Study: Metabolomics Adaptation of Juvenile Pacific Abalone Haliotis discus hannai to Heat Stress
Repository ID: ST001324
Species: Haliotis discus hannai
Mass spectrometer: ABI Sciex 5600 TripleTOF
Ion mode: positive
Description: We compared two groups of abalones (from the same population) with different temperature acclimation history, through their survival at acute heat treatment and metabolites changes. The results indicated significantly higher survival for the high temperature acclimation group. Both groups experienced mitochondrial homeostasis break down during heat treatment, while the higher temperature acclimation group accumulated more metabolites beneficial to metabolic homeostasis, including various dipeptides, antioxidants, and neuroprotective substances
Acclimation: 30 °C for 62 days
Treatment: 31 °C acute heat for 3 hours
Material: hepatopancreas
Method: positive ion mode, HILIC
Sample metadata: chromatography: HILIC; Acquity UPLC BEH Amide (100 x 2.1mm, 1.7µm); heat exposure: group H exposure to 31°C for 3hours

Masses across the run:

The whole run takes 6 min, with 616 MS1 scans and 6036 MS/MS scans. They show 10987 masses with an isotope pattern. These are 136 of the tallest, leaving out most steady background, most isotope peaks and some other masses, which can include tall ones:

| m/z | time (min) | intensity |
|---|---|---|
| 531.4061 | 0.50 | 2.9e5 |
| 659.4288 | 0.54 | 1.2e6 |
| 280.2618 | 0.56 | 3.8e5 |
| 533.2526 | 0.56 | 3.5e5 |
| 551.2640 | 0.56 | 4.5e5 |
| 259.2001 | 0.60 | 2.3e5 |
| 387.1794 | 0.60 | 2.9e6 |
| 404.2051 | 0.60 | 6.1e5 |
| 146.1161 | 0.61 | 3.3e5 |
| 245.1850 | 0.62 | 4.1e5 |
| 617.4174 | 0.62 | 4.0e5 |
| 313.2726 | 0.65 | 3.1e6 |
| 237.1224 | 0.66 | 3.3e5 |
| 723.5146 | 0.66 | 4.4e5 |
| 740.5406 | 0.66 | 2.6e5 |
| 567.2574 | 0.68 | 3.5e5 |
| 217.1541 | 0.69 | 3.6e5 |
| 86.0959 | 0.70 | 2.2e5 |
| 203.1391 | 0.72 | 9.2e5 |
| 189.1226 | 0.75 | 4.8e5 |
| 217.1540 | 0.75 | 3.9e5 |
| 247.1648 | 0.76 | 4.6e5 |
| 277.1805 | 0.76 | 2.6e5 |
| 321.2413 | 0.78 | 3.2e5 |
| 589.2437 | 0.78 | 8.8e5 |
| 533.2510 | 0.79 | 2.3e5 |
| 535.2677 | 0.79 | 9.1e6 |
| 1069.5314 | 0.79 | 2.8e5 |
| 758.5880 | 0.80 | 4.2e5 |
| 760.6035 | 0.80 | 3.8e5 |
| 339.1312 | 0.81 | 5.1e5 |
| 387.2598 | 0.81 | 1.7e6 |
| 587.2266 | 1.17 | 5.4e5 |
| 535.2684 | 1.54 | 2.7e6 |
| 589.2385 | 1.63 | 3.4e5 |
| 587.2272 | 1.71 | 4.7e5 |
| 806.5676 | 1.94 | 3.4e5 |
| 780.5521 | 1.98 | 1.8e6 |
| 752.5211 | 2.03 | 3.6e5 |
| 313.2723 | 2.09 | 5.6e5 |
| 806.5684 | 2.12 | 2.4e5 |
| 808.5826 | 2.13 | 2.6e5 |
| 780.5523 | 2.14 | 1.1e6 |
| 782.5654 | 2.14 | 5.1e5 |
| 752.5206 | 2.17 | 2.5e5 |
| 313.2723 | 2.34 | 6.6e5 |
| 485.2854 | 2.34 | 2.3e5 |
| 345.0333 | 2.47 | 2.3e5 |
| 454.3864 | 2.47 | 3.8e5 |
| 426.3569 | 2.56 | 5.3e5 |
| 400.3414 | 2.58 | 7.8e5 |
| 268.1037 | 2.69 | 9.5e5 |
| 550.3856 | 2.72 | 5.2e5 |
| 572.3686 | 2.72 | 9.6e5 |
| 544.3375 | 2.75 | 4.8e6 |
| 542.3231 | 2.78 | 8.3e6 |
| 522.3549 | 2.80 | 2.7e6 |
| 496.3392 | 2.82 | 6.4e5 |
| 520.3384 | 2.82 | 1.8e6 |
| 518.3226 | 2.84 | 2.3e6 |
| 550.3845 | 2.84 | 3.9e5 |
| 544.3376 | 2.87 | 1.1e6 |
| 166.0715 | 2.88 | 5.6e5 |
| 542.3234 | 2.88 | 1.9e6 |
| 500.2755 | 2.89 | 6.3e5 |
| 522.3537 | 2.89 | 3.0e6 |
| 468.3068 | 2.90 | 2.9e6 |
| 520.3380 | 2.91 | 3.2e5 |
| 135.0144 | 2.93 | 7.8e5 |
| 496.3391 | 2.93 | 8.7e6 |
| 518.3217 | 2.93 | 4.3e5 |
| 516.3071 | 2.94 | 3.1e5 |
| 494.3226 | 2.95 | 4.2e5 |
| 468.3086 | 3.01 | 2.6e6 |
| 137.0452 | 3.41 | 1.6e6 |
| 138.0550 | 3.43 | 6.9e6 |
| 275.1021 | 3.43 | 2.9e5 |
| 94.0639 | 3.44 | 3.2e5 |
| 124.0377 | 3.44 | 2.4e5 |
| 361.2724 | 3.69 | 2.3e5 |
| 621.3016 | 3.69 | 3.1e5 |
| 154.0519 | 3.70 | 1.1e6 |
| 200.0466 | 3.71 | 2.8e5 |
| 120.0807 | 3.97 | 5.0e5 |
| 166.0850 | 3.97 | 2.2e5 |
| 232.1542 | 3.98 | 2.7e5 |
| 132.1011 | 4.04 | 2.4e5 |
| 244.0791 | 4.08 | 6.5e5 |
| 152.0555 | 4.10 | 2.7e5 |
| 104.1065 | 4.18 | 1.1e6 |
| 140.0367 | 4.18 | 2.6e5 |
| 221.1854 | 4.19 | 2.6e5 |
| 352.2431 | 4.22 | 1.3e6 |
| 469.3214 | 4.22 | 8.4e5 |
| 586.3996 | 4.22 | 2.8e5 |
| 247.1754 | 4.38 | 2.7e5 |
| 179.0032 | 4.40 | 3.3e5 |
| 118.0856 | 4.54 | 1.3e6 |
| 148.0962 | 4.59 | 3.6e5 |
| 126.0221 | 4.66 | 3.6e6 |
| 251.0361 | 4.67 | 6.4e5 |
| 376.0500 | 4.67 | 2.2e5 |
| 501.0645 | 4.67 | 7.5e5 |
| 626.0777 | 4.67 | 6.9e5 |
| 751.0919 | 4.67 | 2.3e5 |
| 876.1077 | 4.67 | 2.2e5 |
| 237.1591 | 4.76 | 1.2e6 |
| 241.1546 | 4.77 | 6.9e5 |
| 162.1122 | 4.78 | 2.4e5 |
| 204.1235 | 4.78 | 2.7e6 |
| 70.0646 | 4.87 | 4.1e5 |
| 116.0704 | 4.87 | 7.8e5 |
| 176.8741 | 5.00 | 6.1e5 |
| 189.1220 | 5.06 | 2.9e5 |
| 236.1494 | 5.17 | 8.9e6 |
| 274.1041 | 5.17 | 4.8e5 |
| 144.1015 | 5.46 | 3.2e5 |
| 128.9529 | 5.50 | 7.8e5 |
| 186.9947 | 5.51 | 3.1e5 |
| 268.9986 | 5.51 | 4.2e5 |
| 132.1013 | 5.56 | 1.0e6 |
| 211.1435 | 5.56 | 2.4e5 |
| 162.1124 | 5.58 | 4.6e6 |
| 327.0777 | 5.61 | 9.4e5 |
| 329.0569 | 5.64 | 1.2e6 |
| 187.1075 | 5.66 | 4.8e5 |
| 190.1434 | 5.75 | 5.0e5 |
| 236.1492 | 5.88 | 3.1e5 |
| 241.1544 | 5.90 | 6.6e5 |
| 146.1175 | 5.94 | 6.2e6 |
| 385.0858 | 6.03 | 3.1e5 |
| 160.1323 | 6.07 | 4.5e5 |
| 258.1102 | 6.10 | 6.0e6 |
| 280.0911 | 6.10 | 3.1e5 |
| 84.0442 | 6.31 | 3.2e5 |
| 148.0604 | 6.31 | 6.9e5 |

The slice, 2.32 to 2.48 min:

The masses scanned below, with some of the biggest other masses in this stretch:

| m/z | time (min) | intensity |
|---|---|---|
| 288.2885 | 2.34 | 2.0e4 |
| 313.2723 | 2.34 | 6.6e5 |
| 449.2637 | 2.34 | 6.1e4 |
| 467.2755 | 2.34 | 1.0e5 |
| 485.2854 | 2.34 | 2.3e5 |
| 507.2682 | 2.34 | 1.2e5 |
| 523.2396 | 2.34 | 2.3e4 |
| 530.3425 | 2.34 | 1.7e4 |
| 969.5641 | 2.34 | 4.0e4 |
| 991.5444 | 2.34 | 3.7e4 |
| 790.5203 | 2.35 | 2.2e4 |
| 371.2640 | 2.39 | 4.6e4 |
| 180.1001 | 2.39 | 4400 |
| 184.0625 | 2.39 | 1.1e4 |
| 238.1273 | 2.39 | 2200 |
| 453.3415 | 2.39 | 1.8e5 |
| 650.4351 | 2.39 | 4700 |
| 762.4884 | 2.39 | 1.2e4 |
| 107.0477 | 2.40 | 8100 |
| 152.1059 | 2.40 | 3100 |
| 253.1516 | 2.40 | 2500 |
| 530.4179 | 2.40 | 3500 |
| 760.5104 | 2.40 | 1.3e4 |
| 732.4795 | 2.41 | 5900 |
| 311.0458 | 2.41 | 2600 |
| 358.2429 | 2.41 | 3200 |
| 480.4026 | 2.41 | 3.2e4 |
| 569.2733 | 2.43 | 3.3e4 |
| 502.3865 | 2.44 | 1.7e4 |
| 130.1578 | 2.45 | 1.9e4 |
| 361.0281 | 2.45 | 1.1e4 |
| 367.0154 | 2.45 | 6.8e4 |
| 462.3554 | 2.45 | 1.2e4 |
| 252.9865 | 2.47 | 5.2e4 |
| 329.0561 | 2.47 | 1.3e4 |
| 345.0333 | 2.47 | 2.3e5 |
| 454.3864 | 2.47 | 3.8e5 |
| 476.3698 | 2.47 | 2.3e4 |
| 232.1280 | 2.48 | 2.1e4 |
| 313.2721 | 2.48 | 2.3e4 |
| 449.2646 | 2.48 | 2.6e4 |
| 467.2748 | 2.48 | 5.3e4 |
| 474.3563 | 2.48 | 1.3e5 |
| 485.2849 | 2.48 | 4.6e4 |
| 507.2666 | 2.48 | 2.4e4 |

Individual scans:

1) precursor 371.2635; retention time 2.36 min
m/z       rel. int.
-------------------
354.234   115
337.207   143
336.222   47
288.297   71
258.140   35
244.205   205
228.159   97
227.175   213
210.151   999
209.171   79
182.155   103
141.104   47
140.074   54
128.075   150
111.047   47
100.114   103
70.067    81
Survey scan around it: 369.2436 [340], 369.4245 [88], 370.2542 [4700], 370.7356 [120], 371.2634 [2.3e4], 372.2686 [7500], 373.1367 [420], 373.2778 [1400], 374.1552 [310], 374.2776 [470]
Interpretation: [M+H]+ of C18H34N4O4, probably N'-[6-[(6-amino-6-oxohexanoyl)amino]hexyl]hexanediamide, NC(=O)CCCCC(=O)NCCCCCCNC(=O)CCCCC(N)=O. A better scan would help confirm this. Confidence 0.71.
Ranked candidates for C18H34N4O4 [M+H]+:
N'-[6-[(6-amino-6-oxohexanoyl)amino]hexyl]hexanediamide, NC(=O)CCCCC(=O)NCCCCCCNC(=O)CCCCC(N)=O, p=0.71
not listed, p=0.29
Peaks:
m/z 244.205 C12H26N3O2+ from *NCCCCCCNC(=O)CCCCC(N)=O
m/z 227.175 C12H23N2O2+ from *CCCCCCNC(=O)CCCCC(N)=O
m/z 210.151 C12H20NO2+
m/z 182.155 C11H20NO+
m/z 141.104 C7H13N2O+
m/z 70.067 C4H8N+

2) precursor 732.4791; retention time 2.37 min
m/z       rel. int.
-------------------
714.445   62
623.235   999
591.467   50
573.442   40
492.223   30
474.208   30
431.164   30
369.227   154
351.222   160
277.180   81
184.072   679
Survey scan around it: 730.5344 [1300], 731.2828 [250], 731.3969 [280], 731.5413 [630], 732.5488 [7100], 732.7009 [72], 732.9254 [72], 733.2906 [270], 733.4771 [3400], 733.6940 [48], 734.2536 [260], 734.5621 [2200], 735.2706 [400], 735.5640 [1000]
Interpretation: Ion formula probably C38H71NO10P+.

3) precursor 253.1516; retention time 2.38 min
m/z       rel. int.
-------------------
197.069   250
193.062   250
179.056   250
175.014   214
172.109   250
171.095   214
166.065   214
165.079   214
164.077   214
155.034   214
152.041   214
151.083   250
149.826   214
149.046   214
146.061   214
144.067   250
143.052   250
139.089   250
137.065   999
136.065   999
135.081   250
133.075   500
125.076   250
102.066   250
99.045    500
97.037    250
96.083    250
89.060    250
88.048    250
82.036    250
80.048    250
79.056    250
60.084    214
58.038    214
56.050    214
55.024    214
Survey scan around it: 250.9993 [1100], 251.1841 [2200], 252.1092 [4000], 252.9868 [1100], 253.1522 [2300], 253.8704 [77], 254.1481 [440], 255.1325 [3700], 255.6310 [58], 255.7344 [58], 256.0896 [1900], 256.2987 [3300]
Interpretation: By mass alone: 144.067 C6H10NO3+, 102.066 C3H8N3O+, 96.083 C6H10N+, 89.060 C4H9O2+, 56.050 C3H6N+. Possible markers: 89.060 (polyethylene glycol unit).

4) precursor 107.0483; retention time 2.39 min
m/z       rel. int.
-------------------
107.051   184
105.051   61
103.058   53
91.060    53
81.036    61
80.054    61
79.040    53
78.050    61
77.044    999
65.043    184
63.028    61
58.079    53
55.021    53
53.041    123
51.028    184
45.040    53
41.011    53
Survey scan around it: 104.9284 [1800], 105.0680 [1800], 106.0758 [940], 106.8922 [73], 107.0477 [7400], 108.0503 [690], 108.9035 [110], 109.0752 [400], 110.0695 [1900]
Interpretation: Composition C7H7O+; not identified further. May be an in-source fragment. Much of the strong signal is not assigned to this ion.

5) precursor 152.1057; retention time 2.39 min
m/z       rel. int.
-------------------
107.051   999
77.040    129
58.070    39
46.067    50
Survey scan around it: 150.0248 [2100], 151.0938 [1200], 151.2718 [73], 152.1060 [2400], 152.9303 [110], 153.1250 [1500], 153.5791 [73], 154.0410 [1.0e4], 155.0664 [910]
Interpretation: Composition C9H14NO+; not identified further. Confidence 0.98.
Peaks:
m/z 107.051 C7H7O+
m/z 77.040 C6H5+

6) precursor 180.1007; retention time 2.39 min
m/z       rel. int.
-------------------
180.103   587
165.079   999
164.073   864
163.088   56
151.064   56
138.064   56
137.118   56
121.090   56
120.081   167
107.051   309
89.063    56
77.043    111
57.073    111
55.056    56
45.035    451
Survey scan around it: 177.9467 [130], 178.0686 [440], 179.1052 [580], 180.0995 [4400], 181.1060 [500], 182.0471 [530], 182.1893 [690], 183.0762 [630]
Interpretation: Ion C10H14NO2+, likely [M+H]+ of C10H13NO2; structure open. Confidence 0.83.
Peaks:
m/z 180.103 C10H14NO2+ (precursor)
m/z 164.073 C9H10NO2+
m/z 120.081 C8H10N+
m/z 107.051 C7H7O+

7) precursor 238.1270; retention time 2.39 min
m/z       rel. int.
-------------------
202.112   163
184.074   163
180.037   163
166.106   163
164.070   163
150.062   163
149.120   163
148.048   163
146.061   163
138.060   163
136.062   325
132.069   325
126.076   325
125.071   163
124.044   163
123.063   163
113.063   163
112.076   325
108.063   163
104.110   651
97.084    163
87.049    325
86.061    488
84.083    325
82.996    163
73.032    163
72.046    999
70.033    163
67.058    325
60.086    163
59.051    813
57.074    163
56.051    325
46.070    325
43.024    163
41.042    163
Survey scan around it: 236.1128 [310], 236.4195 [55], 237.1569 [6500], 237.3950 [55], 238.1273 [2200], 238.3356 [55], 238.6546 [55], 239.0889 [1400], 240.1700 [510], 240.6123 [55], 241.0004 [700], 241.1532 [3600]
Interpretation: By mass alone: 86.061 C4H8NO+, 84.083 C5H10N+, 72.046 C3H6NO+, 59.051 C3H7O+, 56.051 C3H6N+. Possible markers: 84.083 (lysine or pipecolate immonium).

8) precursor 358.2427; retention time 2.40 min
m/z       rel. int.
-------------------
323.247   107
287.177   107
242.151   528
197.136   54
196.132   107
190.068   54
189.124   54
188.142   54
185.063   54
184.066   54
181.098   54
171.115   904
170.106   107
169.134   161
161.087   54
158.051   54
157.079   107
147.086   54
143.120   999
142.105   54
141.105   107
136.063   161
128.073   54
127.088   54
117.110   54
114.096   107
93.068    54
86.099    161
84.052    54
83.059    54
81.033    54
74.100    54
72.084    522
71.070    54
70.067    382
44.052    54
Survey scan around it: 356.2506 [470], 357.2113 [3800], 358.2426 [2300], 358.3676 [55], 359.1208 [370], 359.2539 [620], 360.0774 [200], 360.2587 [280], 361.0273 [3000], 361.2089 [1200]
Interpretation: By mass alone: 143.120 C7H15N2O+, 86.099 C5H12N+, 70.067 C4H8N+. Possible markers: 86.099 (leucine or isoleucine immonium), 70.067 (proline immonium).

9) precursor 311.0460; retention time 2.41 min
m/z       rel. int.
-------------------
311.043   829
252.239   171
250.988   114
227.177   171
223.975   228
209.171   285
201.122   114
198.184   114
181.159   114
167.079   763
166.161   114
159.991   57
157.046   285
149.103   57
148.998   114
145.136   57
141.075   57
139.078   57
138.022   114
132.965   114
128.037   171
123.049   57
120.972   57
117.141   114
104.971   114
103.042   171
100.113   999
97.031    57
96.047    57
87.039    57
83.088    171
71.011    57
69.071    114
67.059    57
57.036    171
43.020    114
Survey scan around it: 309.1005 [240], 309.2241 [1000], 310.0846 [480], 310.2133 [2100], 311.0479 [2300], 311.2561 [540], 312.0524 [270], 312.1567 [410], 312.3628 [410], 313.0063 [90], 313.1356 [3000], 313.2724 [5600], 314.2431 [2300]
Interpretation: By mass alone: 100.113 C6H14N+, 69.071 C5H9+, 43.020 C2H3O+.

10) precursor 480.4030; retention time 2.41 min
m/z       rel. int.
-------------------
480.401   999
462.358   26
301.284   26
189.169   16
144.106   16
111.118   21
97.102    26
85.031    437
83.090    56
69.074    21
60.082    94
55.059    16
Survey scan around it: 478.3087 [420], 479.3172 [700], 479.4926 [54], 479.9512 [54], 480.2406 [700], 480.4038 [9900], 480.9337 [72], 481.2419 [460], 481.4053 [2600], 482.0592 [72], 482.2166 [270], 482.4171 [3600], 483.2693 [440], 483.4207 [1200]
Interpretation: By mass alone: 97.102 C7H13+, 60.082 C3H10N+.

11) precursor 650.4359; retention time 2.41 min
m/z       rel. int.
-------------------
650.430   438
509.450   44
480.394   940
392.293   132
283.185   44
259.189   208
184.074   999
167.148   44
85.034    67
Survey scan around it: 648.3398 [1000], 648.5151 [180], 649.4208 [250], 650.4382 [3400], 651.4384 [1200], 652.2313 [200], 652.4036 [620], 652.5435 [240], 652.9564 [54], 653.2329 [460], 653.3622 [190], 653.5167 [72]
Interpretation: A weak lead: PC 25:1;O, C33H64NO9P, [M+H]+.

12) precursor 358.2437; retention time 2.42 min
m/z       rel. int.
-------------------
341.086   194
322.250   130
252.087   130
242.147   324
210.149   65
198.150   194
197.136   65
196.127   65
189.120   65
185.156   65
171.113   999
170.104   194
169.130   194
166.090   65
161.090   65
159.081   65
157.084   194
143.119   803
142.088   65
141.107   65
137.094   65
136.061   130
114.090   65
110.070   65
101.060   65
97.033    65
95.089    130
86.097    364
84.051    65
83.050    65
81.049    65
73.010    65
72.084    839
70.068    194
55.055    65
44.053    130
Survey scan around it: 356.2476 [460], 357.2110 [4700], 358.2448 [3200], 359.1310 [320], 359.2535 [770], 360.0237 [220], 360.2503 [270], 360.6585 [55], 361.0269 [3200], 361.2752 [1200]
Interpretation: By mass alone: 86.097 C5H12N+, 55.055 C4H7+. Possible markers: 86.097 (leucine or isoleucine immonium).

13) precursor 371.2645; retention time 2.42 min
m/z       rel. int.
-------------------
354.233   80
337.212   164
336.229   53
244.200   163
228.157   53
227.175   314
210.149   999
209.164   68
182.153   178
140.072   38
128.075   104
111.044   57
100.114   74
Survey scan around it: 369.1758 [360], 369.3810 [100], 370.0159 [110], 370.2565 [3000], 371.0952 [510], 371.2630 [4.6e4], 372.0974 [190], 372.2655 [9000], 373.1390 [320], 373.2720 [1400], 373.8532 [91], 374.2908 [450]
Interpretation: Tentatively N'-[6-[(6-amino-6-oxohexanoyl)amino]hexyl]hexanediamide, NC(=O)CCCCC(=O)NCCCCCCNC(=O)CCCCC(N)=O or a related isomer (C18H34N4O4, [M+H]+). Confidence 0.53.
Ranked candidates for C18H34N4O4 [M+H]+:
N'-[6-[(6-amino-6-oxohexanoyl)amino]hexyl]hexanediamide, NC(=O)CCCCC(=O)NCCCCCCNC(=O)CCCCC(N)=O, p=0.44
not listed, p=0.56
Peaks:
m/z 336.229 C18H30N3O3+
m/z 209.164 C7H21N4O3+
m/z 111.044 C6H7O2+
m/z 100.114 C6H14N+

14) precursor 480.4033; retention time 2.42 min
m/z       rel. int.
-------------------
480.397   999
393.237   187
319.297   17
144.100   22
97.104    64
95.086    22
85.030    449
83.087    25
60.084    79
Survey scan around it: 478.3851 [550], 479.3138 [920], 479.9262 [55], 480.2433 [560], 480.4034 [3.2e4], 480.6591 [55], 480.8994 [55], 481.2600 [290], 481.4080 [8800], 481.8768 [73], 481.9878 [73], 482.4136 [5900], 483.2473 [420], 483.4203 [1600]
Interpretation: By mass alone: 85.030 C4H5O2+, 83.087 C6H11+.

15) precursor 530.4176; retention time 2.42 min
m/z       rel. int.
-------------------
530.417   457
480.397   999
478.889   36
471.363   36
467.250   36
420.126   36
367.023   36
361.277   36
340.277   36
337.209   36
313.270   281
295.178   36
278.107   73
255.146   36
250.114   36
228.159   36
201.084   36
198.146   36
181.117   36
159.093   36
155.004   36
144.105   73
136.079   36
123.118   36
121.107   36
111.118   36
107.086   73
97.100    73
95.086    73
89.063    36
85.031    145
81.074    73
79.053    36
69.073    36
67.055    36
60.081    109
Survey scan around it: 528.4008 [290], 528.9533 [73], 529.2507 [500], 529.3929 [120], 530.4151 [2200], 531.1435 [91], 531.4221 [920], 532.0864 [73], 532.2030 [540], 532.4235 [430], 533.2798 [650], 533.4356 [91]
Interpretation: By mass alone: 95.086 C7H11+, 60.081 C3H10N+.

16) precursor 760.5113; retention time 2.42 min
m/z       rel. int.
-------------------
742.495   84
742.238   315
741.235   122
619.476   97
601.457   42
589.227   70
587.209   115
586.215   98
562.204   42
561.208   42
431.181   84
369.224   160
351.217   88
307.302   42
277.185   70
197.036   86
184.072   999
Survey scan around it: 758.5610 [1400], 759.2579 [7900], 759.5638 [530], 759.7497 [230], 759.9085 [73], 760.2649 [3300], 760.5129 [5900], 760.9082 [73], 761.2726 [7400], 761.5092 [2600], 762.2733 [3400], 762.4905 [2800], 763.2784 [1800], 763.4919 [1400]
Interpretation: Ion formula probably C40H75NO10P+.

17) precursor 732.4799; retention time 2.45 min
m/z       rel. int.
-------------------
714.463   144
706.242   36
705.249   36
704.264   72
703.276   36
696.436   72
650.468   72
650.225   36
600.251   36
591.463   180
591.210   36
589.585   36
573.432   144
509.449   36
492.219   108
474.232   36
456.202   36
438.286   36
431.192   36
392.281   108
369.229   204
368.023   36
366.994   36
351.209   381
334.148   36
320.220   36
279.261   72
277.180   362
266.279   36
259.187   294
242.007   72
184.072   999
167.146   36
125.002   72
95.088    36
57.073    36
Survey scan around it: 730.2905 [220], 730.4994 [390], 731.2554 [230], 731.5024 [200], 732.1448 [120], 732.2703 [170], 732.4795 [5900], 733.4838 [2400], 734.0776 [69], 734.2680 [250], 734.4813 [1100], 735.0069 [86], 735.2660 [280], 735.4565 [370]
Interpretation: Ion formula probably C38H71NO10P+. Confidence 0.58. Likely class: Glycerophospholipids.
Peaks:
m/z 591.463 C36H63O6+
m/z 573.432 C32H62O6P+
m/z 392.281 C23H38NO4+
m/z 369.229 C20H33O6+
m/z 351.209 C20H32O3P+
m/z 277.180 C17H25O3+
m/z 242.007 C5H9NO8P+
m/z 125.002 C2H6O4P+

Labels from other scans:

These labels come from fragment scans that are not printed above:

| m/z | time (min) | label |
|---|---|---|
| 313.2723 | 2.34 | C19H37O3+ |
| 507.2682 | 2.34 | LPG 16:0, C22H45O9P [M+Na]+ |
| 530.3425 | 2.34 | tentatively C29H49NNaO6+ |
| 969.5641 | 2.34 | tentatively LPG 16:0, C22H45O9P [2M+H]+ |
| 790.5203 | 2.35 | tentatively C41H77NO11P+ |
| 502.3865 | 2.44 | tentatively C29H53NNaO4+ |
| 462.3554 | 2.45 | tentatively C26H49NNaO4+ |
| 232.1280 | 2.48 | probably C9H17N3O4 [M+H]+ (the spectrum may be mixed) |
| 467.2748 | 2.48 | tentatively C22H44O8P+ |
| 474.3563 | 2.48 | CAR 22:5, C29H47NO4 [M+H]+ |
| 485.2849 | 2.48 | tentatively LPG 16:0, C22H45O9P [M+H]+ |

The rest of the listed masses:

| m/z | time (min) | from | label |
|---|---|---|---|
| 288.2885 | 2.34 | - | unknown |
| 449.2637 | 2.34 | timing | probably [M+H-2H2O]+ of the molecule that gives 969.5641 (tentatively LPG 16:0) |
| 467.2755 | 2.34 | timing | probably [M+H-H2O]+ of the molecule that gives 969.5641 (tentatively LPG 16:0) |
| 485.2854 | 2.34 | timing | probably [M+H]+ of the molecule that gives 507.2682 (LPG 16:0) |
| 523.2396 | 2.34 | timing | probably [M+K]+ of the molecule that gives 507.2682 (LPG 16:0) |
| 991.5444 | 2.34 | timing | probably [2M+Na]+ of the molecule that gives 507.2682 (LPG 16:0) |
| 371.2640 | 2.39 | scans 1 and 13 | likely N'-[6-[(6-amino-6-oxohexanoyl)amino]hexyl]hexanediamide, C18H34N4O4 [M+H]+, usually a lab contaminant |
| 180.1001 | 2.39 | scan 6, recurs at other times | probably C10H13NO2 [M+H]+ (perhaps background, or a peak's tail) |
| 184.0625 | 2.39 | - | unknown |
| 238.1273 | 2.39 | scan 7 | unknown |
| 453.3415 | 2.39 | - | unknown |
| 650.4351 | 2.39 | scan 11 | tentatively PC 25:1;O, C33H64NO9P [M+H]+ |
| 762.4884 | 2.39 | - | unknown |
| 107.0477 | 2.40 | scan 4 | probably C7H7O+ (the spectrum may be mixed) |
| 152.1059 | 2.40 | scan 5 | C9H14NO+ |
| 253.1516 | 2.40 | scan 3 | unknown |
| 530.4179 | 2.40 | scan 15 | unknown |
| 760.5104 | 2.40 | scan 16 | tentatively C40H75NO10P+ |
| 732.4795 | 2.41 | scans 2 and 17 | tentatively C38H71NO10P+ |
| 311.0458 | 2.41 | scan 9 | unknown |
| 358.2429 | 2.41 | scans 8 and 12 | unknown |
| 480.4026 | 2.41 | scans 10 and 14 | unknown |
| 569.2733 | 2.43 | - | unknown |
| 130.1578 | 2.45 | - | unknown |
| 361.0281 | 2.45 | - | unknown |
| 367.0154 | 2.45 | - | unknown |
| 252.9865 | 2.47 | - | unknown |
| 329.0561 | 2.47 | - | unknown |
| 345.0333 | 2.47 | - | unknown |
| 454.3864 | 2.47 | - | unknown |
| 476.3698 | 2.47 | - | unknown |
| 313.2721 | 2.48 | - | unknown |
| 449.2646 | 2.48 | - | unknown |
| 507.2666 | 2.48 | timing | probably [M+Na]+ of the molecule that gives 485.2849 (tentatively LPG 16:0) |

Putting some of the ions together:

- At 2.34 min, 4 masses probably come from one molecule, LPG 16:0 (C22H45O9P): 507.2682 [M+Na]+, 485.2854 [M+H]+, 523.2396 [M+K]+ and 991.5444 [2M+Na]+.
- At 2.34 min, 3 masses probably come from one molecule, tentatively LPG 16:0 (C22H45O9P): 969.5641 [2M+H]+, 467.2755 [M+H-H2O]+ and 449.2637 [M+H-2H2O]+.
- At 2.48 min, 2 masses probably come from one molecule, tentatively LPG 16:0 (C22H45O9P): 485.2849 [M+H]+ and 507.2666 [M+Na]+.